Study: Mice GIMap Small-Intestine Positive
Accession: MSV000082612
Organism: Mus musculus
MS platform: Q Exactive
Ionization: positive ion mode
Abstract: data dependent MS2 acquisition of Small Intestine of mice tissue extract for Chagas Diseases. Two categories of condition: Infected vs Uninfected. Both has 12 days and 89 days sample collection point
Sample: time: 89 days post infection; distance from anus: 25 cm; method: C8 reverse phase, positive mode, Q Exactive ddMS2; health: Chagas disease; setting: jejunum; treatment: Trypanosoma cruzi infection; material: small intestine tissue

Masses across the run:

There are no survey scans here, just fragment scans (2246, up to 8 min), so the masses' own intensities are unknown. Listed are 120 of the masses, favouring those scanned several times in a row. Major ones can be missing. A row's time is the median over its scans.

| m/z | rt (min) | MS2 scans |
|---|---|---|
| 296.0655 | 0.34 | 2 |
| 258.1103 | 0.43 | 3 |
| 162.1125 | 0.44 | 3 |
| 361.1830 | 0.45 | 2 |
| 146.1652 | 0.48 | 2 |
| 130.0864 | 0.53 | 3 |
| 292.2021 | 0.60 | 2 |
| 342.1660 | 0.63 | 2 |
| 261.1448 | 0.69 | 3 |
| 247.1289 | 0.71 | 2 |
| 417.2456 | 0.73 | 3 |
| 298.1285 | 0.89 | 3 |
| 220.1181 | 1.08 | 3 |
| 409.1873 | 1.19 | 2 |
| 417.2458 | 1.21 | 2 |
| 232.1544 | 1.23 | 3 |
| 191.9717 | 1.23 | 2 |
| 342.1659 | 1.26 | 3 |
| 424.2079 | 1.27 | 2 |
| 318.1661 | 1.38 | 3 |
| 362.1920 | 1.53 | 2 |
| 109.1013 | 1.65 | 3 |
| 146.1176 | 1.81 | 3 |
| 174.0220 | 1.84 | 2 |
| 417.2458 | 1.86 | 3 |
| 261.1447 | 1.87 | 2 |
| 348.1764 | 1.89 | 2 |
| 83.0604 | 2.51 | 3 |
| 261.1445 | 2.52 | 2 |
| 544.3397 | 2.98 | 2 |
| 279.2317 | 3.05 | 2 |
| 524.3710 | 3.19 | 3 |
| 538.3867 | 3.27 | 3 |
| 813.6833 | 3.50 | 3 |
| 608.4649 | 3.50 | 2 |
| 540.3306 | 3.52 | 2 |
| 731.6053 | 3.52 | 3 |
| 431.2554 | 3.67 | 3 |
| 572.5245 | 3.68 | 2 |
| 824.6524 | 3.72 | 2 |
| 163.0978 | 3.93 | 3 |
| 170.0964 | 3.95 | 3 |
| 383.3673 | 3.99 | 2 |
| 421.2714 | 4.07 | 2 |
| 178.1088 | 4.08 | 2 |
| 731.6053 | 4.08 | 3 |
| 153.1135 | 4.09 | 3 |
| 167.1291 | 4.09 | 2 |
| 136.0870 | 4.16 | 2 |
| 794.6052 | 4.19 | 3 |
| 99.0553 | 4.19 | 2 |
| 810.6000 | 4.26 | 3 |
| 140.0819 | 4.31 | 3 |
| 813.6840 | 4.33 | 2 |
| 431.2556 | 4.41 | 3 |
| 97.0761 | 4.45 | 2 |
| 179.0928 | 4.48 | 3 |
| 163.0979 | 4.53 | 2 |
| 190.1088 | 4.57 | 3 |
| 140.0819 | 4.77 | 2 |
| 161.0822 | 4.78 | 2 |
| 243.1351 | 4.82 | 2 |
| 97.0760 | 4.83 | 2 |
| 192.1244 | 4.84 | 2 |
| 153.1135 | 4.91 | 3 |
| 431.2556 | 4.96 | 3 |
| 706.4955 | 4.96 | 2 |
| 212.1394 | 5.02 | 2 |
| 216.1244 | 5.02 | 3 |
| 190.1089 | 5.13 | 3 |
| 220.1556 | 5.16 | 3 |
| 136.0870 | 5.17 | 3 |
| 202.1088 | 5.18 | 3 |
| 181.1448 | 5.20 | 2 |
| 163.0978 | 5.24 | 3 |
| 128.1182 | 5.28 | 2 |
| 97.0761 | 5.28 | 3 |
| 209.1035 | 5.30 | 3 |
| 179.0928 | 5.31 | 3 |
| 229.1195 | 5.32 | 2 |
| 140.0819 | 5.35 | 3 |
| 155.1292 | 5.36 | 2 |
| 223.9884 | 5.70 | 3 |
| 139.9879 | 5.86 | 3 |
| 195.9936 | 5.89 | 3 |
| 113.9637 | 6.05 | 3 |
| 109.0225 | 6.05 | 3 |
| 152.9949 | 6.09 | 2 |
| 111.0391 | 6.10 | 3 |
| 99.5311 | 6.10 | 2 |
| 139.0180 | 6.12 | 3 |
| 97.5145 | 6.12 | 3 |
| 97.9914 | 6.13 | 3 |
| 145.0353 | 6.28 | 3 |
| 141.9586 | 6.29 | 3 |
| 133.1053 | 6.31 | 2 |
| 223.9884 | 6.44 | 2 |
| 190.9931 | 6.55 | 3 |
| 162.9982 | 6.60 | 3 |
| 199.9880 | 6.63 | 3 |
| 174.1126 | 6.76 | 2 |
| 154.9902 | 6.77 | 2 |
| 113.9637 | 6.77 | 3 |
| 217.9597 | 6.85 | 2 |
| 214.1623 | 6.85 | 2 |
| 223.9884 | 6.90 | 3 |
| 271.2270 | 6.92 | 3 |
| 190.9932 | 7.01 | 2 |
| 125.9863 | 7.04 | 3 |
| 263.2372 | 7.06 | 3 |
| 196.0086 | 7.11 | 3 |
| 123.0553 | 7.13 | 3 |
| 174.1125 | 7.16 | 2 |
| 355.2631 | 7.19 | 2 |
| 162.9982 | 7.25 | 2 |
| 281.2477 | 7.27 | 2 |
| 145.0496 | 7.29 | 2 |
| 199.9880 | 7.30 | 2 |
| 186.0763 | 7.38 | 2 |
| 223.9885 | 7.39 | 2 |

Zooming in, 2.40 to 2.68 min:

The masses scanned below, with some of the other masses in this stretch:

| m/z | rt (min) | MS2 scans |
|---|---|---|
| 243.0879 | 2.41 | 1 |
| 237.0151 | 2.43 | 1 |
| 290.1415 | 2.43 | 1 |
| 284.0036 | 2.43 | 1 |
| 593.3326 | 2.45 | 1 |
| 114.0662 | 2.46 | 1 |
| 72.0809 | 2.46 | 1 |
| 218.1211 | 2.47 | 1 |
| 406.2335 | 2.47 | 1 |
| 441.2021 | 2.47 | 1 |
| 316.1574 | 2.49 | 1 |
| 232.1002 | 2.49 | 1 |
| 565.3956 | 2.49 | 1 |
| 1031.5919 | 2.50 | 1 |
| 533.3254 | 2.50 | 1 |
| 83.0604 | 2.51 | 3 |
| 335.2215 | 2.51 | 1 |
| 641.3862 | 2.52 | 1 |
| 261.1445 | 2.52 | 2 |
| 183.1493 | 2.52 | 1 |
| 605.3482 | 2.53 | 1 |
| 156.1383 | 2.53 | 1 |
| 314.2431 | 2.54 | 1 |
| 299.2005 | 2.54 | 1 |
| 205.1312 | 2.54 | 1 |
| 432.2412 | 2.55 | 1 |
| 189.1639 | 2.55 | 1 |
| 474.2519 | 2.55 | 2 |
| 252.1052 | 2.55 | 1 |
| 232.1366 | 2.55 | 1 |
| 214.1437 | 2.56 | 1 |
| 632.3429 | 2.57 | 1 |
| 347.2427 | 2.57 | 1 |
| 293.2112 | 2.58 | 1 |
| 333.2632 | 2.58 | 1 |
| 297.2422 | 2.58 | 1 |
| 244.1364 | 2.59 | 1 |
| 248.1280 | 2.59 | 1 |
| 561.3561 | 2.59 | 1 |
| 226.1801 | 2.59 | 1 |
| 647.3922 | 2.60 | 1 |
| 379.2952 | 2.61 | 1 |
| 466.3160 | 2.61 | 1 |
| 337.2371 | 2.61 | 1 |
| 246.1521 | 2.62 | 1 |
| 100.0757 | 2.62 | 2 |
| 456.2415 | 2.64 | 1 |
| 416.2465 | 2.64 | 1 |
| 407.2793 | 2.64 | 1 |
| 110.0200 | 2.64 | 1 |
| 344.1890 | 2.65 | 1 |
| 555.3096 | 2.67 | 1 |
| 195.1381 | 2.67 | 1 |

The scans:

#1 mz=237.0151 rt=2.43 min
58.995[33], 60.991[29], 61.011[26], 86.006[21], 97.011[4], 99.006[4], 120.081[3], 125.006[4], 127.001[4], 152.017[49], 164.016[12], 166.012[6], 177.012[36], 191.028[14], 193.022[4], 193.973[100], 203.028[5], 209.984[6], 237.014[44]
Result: [M+H]+ of C10H8N2OS2; best candidate, uncertain: 2-(4,5-dihydro-1,3-thiazol-2-yl)-1,3-benzothiazol-6-ol, Oc1ccc2nc(C3=NCCS3)sc2c1.
Candidates for C10H8N2OS2 [M+H]+, with the chance of each: 52% 2-(4,5-dihydro-1,3-thiazol-2-yl)-1,3-benzothiazol-6-ol, Oc1ccc2nc(C3=NCCS3)sc2c1; 7% 2-(4,5-dihydro-1,3-thiazol-2-yl)-1,3-benzothiazol-4-ol, Oc1cccc2sc(C3=NCCS3)nc12; 41% none of these
Peak formulas, by exact mass: 237.014: C10H9N2OS2+ precursor; 203.028: C10H7N2OS+ (H2S lost); 191.028: C9H7N2OS+ (CH2S lost); 177.012: C8H5N2OS+ (C2H4S lost); 164.016: C8H6NOS+ (C2H3NS lost); 152.017: C7H6NOS+ (C3H3NS lost); 86.006: C3H4NS+; 61.011: C2H5S+; 58.995: C2H3S+

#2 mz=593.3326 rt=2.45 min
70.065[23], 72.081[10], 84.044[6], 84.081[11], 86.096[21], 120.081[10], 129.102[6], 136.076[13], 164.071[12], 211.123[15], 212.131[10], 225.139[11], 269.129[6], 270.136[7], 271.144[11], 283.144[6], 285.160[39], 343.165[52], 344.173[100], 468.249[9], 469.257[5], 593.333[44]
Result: C33H45N4O6+; most likely C33H44N4O6 as [M+H]+. No structure assigned. Class: Tetrapyrroles and derivatives.
Candidates for C33H44N4O6 [M+H]+, with the chance of each: 17% CCC1=C(C)C(CC2=NC(=Cc3[nH]c(CC4NC(=O)C(C)C4CC)c(C)c3CCC(=O)O)C(CCC(=O)O)=C2C)NC1=O (in silico); 83% none of these
Peak formulas, by exact mass: 593.333: C33H45N4O6+ precursor; 468.249: C26H34N3O5+; 344.173: C19H24N2O4+•; 343.165: C19H23N2O4+; 285.160: C17H21N2O2+; 283.144: C17H19N2O2+; 271.144: C16H19N2O2+; 269.129: C16H17N2O2+; 225.139: C15H17N2+; 211.123: C14H15N2+; 164.071: C9H10NO2+; 136.076: C8H10NO+; 129.102: C6H13N2O+; 120.081: C8H10N+; 86.096: C5H12N+; 84.081: C5H10N+; 84.044: C4H6NO+; 72.081: C4H10N+; 70.065: C4H8N+

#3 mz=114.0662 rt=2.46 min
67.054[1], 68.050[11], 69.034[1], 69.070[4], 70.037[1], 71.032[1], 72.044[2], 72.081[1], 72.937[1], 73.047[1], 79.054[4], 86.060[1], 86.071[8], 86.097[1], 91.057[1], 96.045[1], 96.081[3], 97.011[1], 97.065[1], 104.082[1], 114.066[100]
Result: Composition C4H8N3O+; not identified further.

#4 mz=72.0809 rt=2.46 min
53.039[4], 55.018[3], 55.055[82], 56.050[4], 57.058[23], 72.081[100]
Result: Composition C4H10N+; not identified further. May be an in-source fragment.
Peak formulas, by exact mass: 72.081: C4H10N+ precursor; 56.050: C3H6N+ (CH4 lost); 55.055: C4H7+ (NH3 lost)

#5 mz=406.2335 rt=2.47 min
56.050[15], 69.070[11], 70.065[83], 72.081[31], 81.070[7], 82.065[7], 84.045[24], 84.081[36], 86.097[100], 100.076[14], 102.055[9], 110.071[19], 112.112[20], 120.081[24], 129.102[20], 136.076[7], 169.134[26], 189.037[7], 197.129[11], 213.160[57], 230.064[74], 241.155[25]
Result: Tentative composition C21H32N3O5+.
Peak formulas, by exact mass: 241.155: C12H21N2O3+; 213.160: C11H21N2O2+; 197.129: C10H17N2O2+; 169.134: C9H17N2O+; 136.076: C8H10NO+; 129.102: C6H13N2O+; 120.081: C8H10N+; 112.112: C7H14N+; 110.071: C5H8N3+; 102.055: C4H8NO2+; 100.076: C5H10NO+; 86.097: C5H12N+; 84.081: C5H10N+; 84.045: C4H6NO+; 82.065: C5H8N+; 81.070: C6H9+; 72.081: C4H10N+; 70.065: C4H8N+; 69.070: C5H9+; 56.050: C3H6N+

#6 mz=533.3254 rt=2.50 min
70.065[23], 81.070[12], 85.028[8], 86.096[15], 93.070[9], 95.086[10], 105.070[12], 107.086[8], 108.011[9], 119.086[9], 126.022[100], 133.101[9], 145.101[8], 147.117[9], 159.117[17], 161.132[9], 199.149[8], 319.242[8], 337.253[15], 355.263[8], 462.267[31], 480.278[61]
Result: C26H49N2O7S+; most likely C26H45NO7S as [M+NH4]+. No structure assigned.
Candidates for C26H45NO7S [M+NH4]+, with the chance of each: 13% CC(CCC(=O)NCCS(=O)(=O)O)C1CCC2C3(O)CCC4CC(O)CCC4(C)C3CC(O)C12C; 5% CC1CC(O)CC2CC(O)C3C(CC(O)C4(C)C(C(C)CCC(=O)NCCS(=O)(=O)O)CCC34)C12; 4% taurohyocholic acid, CC(CCC(=O)NCCS(=O)(=O)O)C1CCC2C3C(O)C(O)C4CC(O)CCC4(C)C3CCC12C; 3% CC(CCC(=O)NCCS(=O)(=O)O)C1CCC2(O)C3C(O)CC4CC(O)CCC4(C)C3CCC12C; 75% none of these
Peak formulas, by exact mass: 480.278: C26H42NO5S+ (2 H2O + NH3 lost); 462.267: C26H40NO4S+; 355.263: C24H35O2+; 199.149: C15H19+; 161.132: C12H17+; 159.117: C12H15+; 147.117: C11H15+; 145.101: C11H13+; 133.101: C10H13+; 126.022: C2H8NO3S+; 119.086: C9H11+; 108.011: C2H6NO2S+; 107.086: C8H11+; 105.070: C8H9+; 95.086: C7H11+; 93.070: C7H9+; 86.096: C5H12N+; 85.028: C4H5O2+; 81.070: C6H9+; 70.065: C4H8N+

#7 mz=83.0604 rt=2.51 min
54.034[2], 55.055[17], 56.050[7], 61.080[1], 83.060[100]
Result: C4H7N2+; most likely C4H6N2 as [M+H]+. No structure assigned.

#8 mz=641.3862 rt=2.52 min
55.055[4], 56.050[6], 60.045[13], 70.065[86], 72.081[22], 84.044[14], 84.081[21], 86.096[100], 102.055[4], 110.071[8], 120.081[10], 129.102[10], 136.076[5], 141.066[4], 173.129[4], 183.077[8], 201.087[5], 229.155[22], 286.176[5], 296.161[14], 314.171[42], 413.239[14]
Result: C30H53N6O9+; most likely C30H52N6O9 as [M+H]+. No structure assigned.
Peak formulas, by exact mass: 413.239: C19H33N4O6+; 314.171: C14H24N3O5+; 296.161: C14H22N3O4+; 286.176: C13H24N3O4+; 229.155: C11H21N2O3+; 201.087: C8H13N2O4+; 183.077: C8H11N2O3+; 136.076: C8H10NO+; 129.102: C6H13N2O+; 120.081: C8H10N+; 110.071: C5H8N3+; 102.055: C4H8NO2+; 86.096: C5H12N+; 84.081: C5H10N+; 84.044: C4H6NO+; 72.081: C4H10N+; 70.065: C4H8N+; 60.045: C2H6NO+; 56.050: C3H6N+

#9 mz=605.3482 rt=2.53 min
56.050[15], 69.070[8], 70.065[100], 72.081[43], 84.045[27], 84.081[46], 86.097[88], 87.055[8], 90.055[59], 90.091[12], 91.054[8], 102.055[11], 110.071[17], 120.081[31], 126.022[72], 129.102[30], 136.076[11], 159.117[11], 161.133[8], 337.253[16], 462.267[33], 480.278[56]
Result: Tentative composition C29H53N2O9S+.
Peak formulas, by exact mass: 480.278: C26H42NO5S+; 462.267: C26H40NO4S+; 337.253: C16H37N2O3S+; 161.133: C12H17+; 159.117: C12H15+; 136.076: C8H10NO+; 129.102: C6H13N2O+; 126.022: C2H8NO3S+; 120.081: C8H10N+; 102.055: C4H8NO2+; 91.054: C7H7+; 90.091: C4H12NO+; 90.055: C3H8NO2+; 87.055: C3H7N2O+; 86.097: C5H12N+; 84.081: C5H10N+; 84.045: C4H6NO+; 72.081: C4H10N+; 70.065: C4H8N+; 69.070: C5H9+; 56.050: C3H6N+

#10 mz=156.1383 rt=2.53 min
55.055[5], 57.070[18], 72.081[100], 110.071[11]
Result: C9H18NO+; most likely C9H17NO as [M+H]+. No structure assigned.
Candidates, with the chance of each: 5% Imagabalin, CCCC(C)CC(N)CC(=O)O as [M+H-H2O]+; 3% 3-methyl-N-(2-methylprop-2-enyl)butanamide, C=C(C)CNC(=O)CC(C)C as [M+H]+; 3% 1-pyrrolidin-1-ylpentan-1-one, CCCCC(=O)N1CCCC1 as [M+H]+; 89% none of these
Peak formulas, by exact mass: 72.081: C4H10N+ (C5H8O lost); 57.070: C4H9+ (C5H9NO lost); 55.055: C4H7+

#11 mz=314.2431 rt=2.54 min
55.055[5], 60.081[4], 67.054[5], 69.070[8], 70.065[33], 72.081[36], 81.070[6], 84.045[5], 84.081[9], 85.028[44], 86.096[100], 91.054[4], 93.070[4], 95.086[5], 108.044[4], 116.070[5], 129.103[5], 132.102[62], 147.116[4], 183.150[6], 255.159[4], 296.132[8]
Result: Small ions: 132.102 C6H14NO2+, 129.103 C6H13N2O+, 95.086 C7H11+, 86.096 C5H12N+, 85.028 C4H5O2+, 84.081 C5H10N+, 81.070 C6H9+, 72.081 C4H10N+, 70.065 C4H8N+, 69.070 C5H9+, 67.054 C5H7+. Ranked ion formulas (unconfirmed): C16H32N3O3+ 0.15. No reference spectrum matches.

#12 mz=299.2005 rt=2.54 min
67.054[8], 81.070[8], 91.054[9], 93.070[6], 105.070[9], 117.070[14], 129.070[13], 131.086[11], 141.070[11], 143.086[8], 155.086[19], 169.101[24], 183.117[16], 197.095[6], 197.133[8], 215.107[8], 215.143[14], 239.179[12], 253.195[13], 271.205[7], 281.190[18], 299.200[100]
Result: Precursor loses H2O to 281.190, CO to 271.205, CH2O2 to 253.195, C2H4O2 to 239.179. Small ions: 169.101 C13H13+, 155.086 C12H11+, 143.086 C11H11+, 141.070 C11H9+, 131.086 C10H11+, 129.070 C10H9+, 117.070 C9H9+, 105.070 C8H9+, 93.070 C7H9+, 91.054 C7H7+, 81.070 C6H9+, 67.054 C5H7+. Formula: undetermined. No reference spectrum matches.

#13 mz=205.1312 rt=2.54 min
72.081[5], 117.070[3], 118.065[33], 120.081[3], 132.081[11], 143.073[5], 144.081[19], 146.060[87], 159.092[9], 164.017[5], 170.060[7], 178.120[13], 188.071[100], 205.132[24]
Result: Tentative composition C10H18N2NaO+. This scan alone may not settle the call. Much of the strong signal is not assigned to this ion.

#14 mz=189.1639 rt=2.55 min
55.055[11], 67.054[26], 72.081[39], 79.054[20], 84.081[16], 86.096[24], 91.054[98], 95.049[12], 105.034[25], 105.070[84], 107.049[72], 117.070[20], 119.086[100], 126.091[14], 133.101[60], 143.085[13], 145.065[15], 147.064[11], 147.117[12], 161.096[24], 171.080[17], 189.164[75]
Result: Precursor loses C3H6 to 147.117, C4H8 to 133.101. Small ions: 147.117 C11H15+, 133.101 C10H13+, 119.086 C9H11+, 117.070 C9H9+, 105.070 C8H9+, 91.054 C7H7+, 79.054 C6H7+, 67.054 C5H7+, 55.055 C4H7+. Formula: undetermined. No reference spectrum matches.

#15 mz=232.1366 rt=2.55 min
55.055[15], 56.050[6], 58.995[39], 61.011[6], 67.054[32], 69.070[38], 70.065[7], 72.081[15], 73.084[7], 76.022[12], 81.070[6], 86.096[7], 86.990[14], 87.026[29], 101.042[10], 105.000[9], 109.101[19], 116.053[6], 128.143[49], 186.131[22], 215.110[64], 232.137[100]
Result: [M+H]+ of C11H21NO2S; best candidate, uncertain: 2-heptyl-1,3-thiazolidine-4-carboxylic acid, CCCCCCCC1NC(C(=O)O)CS1.
Candidates for C11H21NO2S [M+H]+, with the chance of each: 70% 2-heptyl-1,3-thiazolidine-4-carboxylic acid, CCCCCCCC1NC(C(=O)O)CS1; 3% 2-heptan-3-yl-1,3-thiazolidine-4-carboxylic acid, CCCCC(CC)C1NC(C(=O)O)CS1; 27% none of these
Peak formulas, by exact mass: 232.137: C11H22NO2S+ precursor; 215.110: C11H19O2S+ (NH3 lost); 186.131: C10H20NS+ (CH2O2 lost); 128.143: C8H18N+; 116.053: C5H10NS+; 109.101: C8H13+; 105.000: C3H5O2S+; 101.042: C5H9S+; 87.026: C4H7S+; 86.990: C3H3OS+; 86.096: C5H12N+; 81.070: C6H9+; 76.022: C2H6NS+; 72.081: C4H10N+; 70.065: C4H8N+; 69.070: C5H9+; 67.054: C5H7+; 61.011: C2H5S+; 58.995: C2H3S+; 56.050: C3H6N+; 55.055: C4H7+

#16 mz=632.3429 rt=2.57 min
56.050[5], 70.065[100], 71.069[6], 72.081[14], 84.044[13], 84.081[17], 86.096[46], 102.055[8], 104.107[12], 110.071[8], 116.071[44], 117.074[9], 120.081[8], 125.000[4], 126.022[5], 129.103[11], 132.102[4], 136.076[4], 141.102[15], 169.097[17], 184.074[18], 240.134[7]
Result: Small ions: 169.097 C8H13N2O2+, 141.102 C7H13N2O+, 129.103 C6H13N2O+, 120.081 C8H10N+, 116.071 C5H10NO2+, 110.071 C5H8N3+, 104.107 C5H14NO+, 102.055 C4H8NO2+, 86.096 C5H12N+, 84.081 C5H10N+, 84.044 C4H6NO+, 72.081 C4H10N+, 70.065 C4H8N+, 56.050 C3H6N+. Formula: undetermined. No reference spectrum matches.

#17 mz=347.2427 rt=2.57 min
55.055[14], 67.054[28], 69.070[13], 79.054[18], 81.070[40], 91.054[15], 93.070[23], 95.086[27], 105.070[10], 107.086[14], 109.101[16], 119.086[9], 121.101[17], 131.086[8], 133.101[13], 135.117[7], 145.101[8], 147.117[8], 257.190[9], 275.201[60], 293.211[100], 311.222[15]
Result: C18H35O6+; most likely C18H34O6 as [M+H]+. No structure assigned.
Peak formulas, by exact mass: 311.222: C18H31O4+ (2 H2O lost); 293.211: C18H29O3+ (3 H2O lost); 275.201: C18H27O2+; 257.190: C18H25O+; 147.117: C11H15+; 145.101: C11H13+; 135.117: C10H15+; 133.101: C10H13+; 131.086: C10H11+; 121.101: C9H13+; 119.086: C9H11+; 109.101: C8H13+; 107.086: C8H11+; 105.070: C8H9+; 95.086: C7H11+; 93.070: C7H9+; 91.054: C7H7+; 81.070: C6H9+; 79.054: C6H7+; 69.070: C5H9+; 67.054: C5H7+; 55.055: C4H7+

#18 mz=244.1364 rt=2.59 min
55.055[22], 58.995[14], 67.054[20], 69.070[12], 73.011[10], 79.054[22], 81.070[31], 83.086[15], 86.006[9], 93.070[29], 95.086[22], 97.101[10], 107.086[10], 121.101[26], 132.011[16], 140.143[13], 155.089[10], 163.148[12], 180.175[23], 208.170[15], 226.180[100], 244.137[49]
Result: C12H22NO2S+; most likely C12H21NO2S as [M+H]+. No structure assigned.
Candidates for C12H21NO2S [M+H]+, with the chance of each: 18% CCCCCC=CCC1NC(C(=O)O)CS1 (in silico); 82% none of these
Peak formulas, by exact mass: 244.137: C12H22NO2S+ precursor; 180.175: C12H22N+ (O2S lost); 163.148: C12H19+ (H3NO2S lost); 155.089: C9H15S+ (C3H7NO2 lost); 140.143: C9H18N+; 132.011: C4H6NO2S+; 121.101: C9H13+; 107.086: C8H11+; 97.101: C7H13+; 95.086: C7H11+; 93.070: C7H9+; 86.006: C3H4NS+; 83.086: C6H11+; 81.070: C6H9+; 79.054: C6H7+; 73.011: C3H5S+; 69.070: C5H9+; 67.054: C5H7+; 58.995: C2H3S+; 55.055: C4H7+

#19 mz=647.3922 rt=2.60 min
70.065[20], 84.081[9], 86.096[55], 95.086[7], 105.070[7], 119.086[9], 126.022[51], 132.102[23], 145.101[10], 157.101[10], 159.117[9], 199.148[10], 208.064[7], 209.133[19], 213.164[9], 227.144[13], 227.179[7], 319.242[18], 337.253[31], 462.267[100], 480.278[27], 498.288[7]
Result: Small ions: 159.117 C12H15+, 157.101 C12H13+, 145.101 C11H13+, 132.102 C6H14NO2+, 119.086 C9H11+, 105.070 C8H9+, 95.086 C7H11+, 86.096 C5H12N+, 84.081 C5H10N+, 70.065 C4H8N+. Formula: undetermined. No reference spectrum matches.

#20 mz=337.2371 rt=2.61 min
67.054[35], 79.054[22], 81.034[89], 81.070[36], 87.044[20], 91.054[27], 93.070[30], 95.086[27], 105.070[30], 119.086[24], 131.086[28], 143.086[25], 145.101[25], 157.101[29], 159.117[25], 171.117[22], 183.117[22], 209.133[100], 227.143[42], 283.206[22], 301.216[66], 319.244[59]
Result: C20H33O4+; most likely C20H32O4 as [M+H]+. No structure assigned.
Peak formulas, by exact mass: 301.216: C20H29O2+ (2 H2O lost); 283.206: C20H27O+ (3 H2O lost); 183.117: C14H15+; 171.117: C13H15+; 159.117: C12H15+; 157.101: C12H13+; 145.101: C11H13+; 143.086: C11H11+; 131.086: C10H11+; 119.086: C9H11+; 105.070: C8H9+; 95.086: C7H11+; 93.070: C7H9+; 91.054: C7H7+; 87.044: C4H7O2+; 81.070: C6H9+; 81.034: C5H5O+; 79.054: C6H7+; 67.054: C5H7+

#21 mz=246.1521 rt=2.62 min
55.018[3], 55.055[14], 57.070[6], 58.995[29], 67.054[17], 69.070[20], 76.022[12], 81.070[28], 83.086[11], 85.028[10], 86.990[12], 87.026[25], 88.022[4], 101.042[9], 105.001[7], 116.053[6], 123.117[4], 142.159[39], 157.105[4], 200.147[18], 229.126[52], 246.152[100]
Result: Likely 2-octyl-1,3-thiazolidine-4-carboxylic acid, CCCCCCCCC1NC(C(=O)O)CS1 (C12H23NO2S, [M+H]+).
Candidates for C12H23NO2S [M+H]+, with the chance of each: 70% 2-octyl-1,3-thiazolidine-4-carboxylic acid, CCCCCCCCC1NC(C(=O)O)CS1; 30% none of these
Peak formulas, by exact mass: 246.152: C12H24NO2S+ precursor; 229.126: C12H21O2S+ (NH3 lost); 200.147: C11H22NS+ (CH2O2 lost); 157.105: C9H17S+ (C3H7NO2 lost); 142.159: C9H20N+; 123.117: C9H15+; 116.053: C5H10NS+; 105.001: C3H5O2S+; 101.042: C5H9S+; 88.022: C3H6NS+; 87.026: C4H7S+; 86.990: C3H3OS+; 85.028: C4H5O2+; 83.086: C6H11+; 81.070: C6H9+; 76.022: C2H6NS+; 69.070: C5H9+; 67.054: C5H7+; 58.995: C2H3S+; 57.070: C4H9+; 55.055: C4H7+; 55.018: C3H3O+

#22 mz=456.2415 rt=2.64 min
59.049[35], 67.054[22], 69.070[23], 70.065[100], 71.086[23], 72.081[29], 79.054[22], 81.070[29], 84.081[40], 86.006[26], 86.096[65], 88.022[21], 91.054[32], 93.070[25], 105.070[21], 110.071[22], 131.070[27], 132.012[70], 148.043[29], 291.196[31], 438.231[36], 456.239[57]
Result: Composition C23H38NO6S+; not identified further. This scan alone may not settle the call.
Peak formulas, by exact mass: 456.239: C23H38NO6S+ precursor; 438.231: C23H36NO5S+ (H2O lost); 291.196: C18H27O3+; 148.043: C5H10NO2S+; 132.012: C4H6NO2S+; 131.070: C6H11O3+; 105.070: C8H9+; 93.070: C7H9+; 91.054: C7H7+; 88.022: C3H6NS+; 86.096: C5H12N+; 86.006: C3H4NS+; 84.081: C5H10N+; 81.070: C6H9+; 79.054: C6H7+; 72.081: C4H10N+; 71.086: C5H11+; 70.065: C4H8N+; 69.070: C5H9+; 67.054: C5H7+; 59.049: C3H7O+

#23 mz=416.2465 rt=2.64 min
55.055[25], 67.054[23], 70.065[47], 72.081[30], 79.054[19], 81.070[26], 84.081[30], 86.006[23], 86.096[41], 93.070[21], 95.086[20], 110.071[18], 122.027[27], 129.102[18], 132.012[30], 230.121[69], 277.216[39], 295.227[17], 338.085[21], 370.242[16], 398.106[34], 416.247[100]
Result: Tentative composition C21H38NO5S+. This scan alone may not settle the call.
Peak formulas, by exact mass: 416.247: C21H38NO5S+ precursor; 370.242: C20H36NO3S+ (CH2O2 lost); 295.227: C18H31O3+; 277.216: C18H29O2+; 230.121: C11H20NO2S+; 132.012: C4H6NO2S+; 122.027: C3H8NO2S+; 95.086: C7H11+; 93.070: C7H9+; 86.096: C5H12N+; 86.006: C3H4NS+; 84.081: C5H10N+; 81.070: C6H9+; 79.054: C6H7+; 72.081: C4H10N+; 70.065: C4H8N+; 67.054: C5H7+; 55.055: C4H7+

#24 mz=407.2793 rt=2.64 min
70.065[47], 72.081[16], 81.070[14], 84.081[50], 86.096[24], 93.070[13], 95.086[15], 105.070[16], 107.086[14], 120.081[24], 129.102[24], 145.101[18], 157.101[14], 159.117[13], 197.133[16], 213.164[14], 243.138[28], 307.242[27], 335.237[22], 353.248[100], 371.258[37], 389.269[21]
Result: Precursor loses H2O to 389.269, 2 H2O to 371.258, 3 H2O to 353.248. Small ions: 159.117 C12H15+, 157.101 C12H13+, 145.101 C11H13+, 129.102 C6H13N2O+, 120.081 C8H10N+, 107.086 C8H11+, 105.070 C8H9+, 95.086 C7H11+, 93.070 C7H9+, 86.096 C5H12N+, 84.081 C5H10N+, 81.070 C6H9+, 72.081 C4H10N+, 70.065 C4H8N+. Formula: undetermined. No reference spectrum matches.

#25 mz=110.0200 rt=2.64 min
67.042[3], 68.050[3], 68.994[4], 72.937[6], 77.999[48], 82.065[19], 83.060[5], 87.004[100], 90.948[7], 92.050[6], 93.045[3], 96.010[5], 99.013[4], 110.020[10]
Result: Formula: undetermined. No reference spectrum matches.

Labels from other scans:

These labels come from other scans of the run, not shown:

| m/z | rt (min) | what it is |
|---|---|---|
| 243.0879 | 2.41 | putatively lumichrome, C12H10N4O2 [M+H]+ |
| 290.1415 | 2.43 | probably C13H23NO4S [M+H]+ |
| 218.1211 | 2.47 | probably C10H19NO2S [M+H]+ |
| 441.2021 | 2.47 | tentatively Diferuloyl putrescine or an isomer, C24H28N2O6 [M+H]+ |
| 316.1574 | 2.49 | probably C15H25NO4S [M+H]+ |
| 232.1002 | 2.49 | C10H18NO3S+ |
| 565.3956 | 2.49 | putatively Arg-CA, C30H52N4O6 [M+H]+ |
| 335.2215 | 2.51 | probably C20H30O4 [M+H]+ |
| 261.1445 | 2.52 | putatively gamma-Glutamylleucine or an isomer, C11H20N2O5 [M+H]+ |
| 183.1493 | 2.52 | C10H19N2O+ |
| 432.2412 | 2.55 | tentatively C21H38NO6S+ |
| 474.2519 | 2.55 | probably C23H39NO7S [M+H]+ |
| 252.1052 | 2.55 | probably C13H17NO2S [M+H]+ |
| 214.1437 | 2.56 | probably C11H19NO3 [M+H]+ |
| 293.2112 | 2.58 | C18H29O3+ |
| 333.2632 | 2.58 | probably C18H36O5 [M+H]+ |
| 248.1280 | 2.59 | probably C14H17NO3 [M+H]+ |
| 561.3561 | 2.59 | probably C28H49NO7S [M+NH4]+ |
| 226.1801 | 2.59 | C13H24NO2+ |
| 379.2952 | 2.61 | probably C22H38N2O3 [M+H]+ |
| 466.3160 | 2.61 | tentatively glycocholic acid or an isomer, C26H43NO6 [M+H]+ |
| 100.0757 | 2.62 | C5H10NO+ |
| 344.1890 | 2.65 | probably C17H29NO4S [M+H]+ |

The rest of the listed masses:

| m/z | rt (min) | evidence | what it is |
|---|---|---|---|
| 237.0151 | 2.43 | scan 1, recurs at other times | tentatively 2-(4,5-dihydro-1,3-thiazol-2-yl)-1,3-benzothiazol-6-ol, C10H8N2OS2 [M+H]+ (perhaps background, or a peak's tail) |
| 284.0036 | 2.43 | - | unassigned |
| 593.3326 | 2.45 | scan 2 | probably C33H44N4O6 [M+H]+ |
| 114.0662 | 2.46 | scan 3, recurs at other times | probably C4H8N3O+ (perhaps background, or a peak's tail) |
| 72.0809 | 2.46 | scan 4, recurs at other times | C4H10N+ (perhaps background, or a peak's tail) |
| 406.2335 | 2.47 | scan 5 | tentatively C21H32N3O5+ |
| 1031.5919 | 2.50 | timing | probably [2M+H]+ of the molecule that gives 533.3254 (C26H45NO7S) |
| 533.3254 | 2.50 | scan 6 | probably C26H45NO7S [M+NH4]+ |
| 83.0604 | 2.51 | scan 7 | probably C4H6N2 [M+H]+ |
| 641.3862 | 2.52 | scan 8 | probably C30H52N6O9 [M+H]+ |
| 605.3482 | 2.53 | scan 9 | tentatively C29H53N2O9S+ |
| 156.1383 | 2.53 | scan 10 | probably C9H17NO [M+H]+ |
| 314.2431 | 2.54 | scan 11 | unassigned |
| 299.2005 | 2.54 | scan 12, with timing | probably [M+H-2H2O]+ of the molecule that gives 335.2215 (C20H30O4) |
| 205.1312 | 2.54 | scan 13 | tentatively C10H18N2NaO+ (the spectrum may be mixed) |
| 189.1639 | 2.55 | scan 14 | unassigned |
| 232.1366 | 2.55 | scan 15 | tentatively 2-heptyl-1,3-thiazolidine-4-carboxylic acid, C11H21NO2S [M+H]+ |
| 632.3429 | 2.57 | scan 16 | unassigned |
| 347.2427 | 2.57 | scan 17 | probably C18H34O6 [M+H]+ |
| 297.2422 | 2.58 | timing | probably [M+H-2H2O]+ of the molecule that gives 333.2632 (C18H36O5) |
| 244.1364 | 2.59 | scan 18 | probably C12H21NO2S [M+H]+ |
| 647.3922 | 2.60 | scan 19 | unassigned |
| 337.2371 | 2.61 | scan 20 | probably C20H32O4 [M+H]+ |
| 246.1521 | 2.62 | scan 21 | likely 2-octyl-1,3-thiazolidine-4-carboxylic acid, C12H23NO2S [M+H]+ |
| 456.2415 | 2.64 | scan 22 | probably C23H38NO6S+ |
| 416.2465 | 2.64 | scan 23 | tentatively C21H38NO5S+ |
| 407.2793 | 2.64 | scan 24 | unassigned |
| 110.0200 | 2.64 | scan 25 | unassigned |
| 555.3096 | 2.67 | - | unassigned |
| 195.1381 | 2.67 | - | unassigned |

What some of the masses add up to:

- At 2.50 min, 2 masses probably come from one molecule, C26H45NO7S: 533.3254 [M+NH4]+ and 1031.5919 [2M+H]+.
- At 2.51 min, 2 masses probably come from one molecule, C20H30O4: 335.2215 [M+H]+ and 299.2005 [M+H-2H2O]+.
- At 2.58 min, 2 masses probably come from one molecule, C18H36O5: 333.2632 [M+H]+ and 297.2422 [M+H-2H2O]+.